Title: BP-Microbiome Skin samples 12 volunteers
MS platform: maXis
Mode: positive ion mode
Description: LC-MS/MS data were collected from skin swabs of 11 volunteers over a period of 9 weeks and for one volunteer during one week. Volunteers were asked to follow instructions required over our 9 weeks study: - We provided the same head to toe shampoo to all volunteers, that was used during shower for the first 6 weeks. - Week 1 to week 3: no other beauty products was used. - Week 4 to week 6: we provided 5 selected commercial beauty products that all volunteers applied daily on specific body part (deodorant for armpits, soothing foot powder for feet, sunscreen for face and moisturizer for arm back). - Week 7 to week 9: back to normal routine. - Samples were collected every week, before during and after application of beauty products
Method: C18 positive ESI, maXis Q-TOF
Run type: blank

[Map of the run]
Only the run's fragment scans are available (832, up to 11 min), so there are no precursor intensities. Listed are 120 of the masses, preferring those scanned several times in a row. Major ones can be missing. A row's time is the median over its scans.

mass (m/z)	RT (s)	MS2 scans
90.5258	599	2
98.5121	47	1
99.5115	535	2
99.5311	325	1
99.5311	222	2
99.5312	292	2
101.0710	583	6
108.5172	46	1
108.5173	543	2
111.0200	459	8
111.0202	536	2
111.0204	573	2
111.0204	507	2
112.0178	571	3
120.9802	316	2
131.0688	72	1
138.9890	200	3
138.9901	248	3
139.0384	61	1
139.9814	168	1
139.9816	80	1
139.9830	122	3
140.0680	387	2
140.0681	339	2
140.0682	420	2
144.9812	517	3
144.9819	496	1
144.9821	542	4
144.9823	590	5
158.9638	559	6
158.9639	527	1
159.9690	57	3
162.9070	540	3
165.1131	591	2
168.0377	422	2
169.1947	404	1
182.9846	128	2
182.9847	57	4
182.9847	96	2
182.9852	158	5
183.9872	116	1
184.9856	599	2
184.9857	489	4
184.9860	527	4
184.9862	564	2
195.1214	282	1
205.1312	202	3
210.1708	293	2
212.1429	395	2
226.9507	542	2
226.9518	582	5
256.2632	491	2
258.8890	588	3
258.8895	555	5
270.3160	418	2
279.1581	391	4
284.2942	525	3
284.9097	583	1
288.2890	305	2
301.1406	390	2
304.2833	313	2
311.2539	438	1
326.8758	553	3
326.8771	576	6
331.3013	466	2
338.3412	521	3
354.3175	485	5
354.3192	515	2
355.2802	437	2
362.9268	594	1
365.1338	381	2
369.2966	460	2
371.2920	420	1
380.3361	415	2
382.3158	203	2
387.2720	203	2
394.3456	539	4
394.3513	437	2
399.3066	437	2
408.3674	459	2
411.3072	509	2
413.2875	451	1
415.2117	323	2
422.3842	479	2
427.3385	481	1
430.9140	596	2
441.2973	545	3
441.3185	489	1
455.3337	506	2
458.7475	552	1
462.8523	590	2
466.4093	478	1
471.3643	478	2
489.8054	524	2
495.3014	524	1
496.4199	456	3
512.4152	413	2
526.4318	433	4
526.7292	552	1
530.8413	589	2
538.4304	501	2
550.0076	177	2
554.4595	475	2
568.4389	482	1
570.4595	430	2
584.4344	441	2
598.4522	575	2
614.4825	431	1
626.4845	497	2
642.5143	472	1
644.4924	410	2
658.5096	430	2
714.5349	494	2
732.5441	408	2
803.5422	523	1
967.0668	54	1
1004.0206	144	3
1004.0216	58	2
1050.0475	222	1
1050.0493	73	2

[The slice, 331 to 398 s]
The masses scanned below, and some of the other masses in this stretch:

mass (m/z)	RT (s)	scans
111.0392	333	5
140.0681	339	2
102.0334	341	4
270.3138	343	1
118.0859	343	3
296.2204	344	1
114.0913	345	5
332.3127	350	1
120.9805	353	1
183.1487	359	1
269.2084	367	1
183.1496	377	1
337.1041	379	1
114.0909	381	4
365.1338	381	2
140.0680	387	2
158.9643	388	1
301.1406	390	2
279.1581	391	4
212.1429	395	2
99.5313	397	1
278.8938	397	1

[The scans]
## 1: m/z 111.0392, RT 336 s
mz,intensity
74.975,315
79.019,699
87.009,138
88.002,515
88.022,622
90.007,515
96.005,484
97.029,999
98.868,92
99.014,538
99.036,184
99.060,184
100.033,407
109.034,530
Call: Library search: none. No formula scored well.

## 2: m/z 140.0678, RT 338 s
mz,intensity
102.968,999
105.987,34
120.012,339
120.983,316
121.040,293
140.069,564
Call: Ion formula probably C5H11NNaO2+. This ion alone may not settle the call. Much of the strong signal is not assigned to this ion.

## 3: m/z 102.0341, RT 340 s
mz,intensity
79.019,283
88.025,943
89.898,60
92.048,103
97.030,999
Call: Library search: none. No formula scored well.

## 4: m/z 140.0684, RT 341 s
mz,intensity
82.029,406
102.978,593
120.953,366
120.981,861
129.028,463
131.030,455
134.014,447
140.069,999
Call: Ion formula probably C5H11NNaO2+. This ion alone may not settle the call. Much of the strong signal is not assigned to this ion.

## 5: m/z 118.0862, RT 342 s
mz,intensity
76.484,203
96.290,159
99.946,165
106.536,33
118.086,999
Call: Ion formula C5H12NO2+; adduct and structure open. This scan alone may not settle the call.

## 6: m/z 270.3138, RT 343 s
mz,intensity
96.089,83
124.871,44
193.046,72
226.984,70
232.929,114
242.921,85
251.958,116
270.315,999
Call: Ion formula probably C18H40N+. This scan alone may not settle the call.

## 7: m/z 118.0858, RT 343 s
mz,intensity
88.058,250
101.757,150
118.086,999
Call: Ion formula probably C5H12NO2+. This scan alone may not settle the call.

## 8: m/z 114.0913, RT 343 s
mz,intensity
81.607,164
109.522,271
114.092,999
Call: Ion formula C6H12NO+; adduct and structure open. This scan alone may not settle the call.

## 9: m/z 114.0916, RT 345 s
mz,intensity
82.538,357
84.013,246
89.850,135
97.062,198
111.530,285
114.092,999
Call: Ion formula probably C6H12NO+. This scan alone may not settle the call.

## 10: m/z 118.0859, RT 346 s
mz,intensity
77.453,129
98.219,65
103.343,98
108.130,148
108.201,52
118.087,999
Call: Ion formula probably C5H12NO2+. This scan alone may not settle the call.

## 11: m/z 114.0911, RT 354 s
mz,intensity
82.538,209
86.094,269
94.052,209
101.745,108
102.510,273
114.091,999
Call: Ion formula C6H12NO+; adduct and structure open.

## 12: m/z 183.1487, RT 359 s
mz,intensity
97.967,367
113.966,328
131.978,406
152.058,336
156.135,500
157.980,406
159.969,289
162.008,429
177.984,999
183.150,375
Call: Ion formula C10H19N2O+; adduct and structure open. This scan alone may not settle the call. Much of the strong signal is not assigned to this ion.

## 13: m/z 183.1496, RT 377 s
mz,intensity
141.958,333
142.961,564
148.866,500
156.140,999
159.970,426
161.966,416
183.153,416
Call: Ion formula C10H19N2O+; adduct and structure open. This scan alone may not settle the call. Much of the strong signal is not assigned to this ion.

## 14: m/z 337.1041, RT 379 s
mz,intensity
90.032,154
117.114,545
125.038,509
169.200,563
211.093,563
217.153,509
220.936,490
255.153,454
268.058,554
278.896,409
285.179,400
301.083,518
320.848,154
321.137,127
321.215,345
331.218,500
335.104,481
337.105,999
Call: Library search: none. No formula scored well. Mass differences fit 2 H2O to 301.083.

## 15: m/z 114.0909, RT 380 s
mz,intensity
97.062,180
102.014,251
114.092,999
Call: Ion formula probably C6H12NO+. This scan alone may not settle the call.

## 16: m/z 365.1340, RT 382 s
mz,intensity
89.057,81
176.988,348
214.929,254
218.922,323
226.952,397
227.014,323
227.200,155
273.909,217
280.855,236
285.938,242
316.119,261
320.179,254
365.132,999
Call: Ion formula probably C20H22NaO5+. This ion alone may not settle the call. Much of the strong signal is not assigned to this ion.

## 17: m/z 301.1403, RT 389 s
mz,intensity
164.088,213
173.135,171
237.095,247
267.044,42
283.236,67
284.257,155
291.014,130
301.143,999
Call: Ion formula probably C16H22NaO4+. This scan alone may not settle the call.

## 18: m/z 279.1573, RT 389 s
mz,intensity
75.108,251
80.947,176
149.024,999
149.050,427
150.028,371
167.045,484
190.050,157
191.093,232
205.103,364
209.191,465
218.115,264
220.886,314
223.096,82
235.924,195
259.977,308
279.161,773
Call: Ion formula C16H23O4+; adduct and structure open. This scan alone may not settle the call. Much of the strong signal is not assigned to this ion.

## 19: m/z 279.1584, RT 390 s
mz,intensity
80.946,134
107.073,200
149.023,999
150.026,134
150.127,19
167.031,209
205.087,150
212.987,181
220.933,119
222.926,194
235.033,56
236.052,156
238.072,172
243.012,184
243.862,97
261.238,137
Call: Likely formula C16H22O4 ([M+H]+, ion C16H23O4+). Much of the strong signal is not assigned to this ion.

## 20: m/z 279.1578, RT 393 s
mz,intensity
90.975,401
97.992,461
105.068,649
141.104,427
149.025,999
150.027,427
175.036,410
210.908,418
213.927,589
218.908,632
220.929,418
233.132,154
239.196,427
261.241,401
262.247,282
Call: Ion formula C16H23O4+; adduct and structure open. This scan alone may not settle the call. Much of the strong signal is not assigned to this ion.

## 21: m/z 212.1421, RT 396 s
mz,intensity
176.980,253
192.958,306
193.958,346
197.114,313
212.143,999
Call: Ion formula C15H18N+; adduct and structure open. This scan alone may not settle the call. Much of the strong signal is not assigned to this ion.

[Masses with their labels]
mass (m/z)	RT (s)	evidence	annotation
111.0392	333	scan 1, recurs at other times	not assigned (perhaps background, or a peak's tail)
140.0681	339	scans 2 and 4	tentatively C5H11NNaO2+ (the spectrum may be mixed)
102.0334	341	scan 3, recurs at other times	not assigned (perhaps background, or a peak's tail)
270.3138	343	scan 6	tentatively C18H40N+
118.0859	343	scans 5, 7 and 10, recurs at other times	probably C5H12NO2+ (perhaps background, or a peak's tail)
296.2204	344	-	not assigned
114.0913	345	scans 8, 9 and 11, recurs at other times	probably C6H12NO+ (perhaps background, or a peak's tail)
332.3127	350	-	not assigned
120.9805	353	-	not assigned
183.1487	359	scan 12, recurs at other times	probably C10H19N2O+ (the spectrum may be mixed) (perhaps background, or a peak's tail)
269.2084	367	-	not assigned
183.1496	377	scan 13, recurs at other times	probably C10H19N2O+ (the spectrum may be mixed) (perhaps background, or a peak's tail)
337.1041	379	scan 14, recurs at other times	not assigned (perhaps background, or a peak's tail)
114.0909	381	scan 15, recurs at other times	tentatively C6H12NO+ (perhaps background, or a peak's tail)
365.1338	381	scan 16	tentatively C20H22NaO5+ (the spectrum may be mixed)
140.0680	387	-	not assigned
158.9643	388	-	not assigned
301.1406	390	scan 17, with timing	probably [M+Na]+ of the molecule that gives 279.1581 (C16H22O4)
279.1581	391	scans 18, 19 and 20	probably C16H22O4 [M+H]+ (the spectrum may be mixed)
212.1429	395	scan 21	probably C15H18N+ (the spectrum may be mixed)
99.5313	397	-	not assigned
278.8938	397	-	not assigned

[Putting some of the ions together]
- At 391 s, 2 masses probably come from one molecule, C16H22O4: 279.1581 [M+H]+ and 301.1406 [M+Na]+.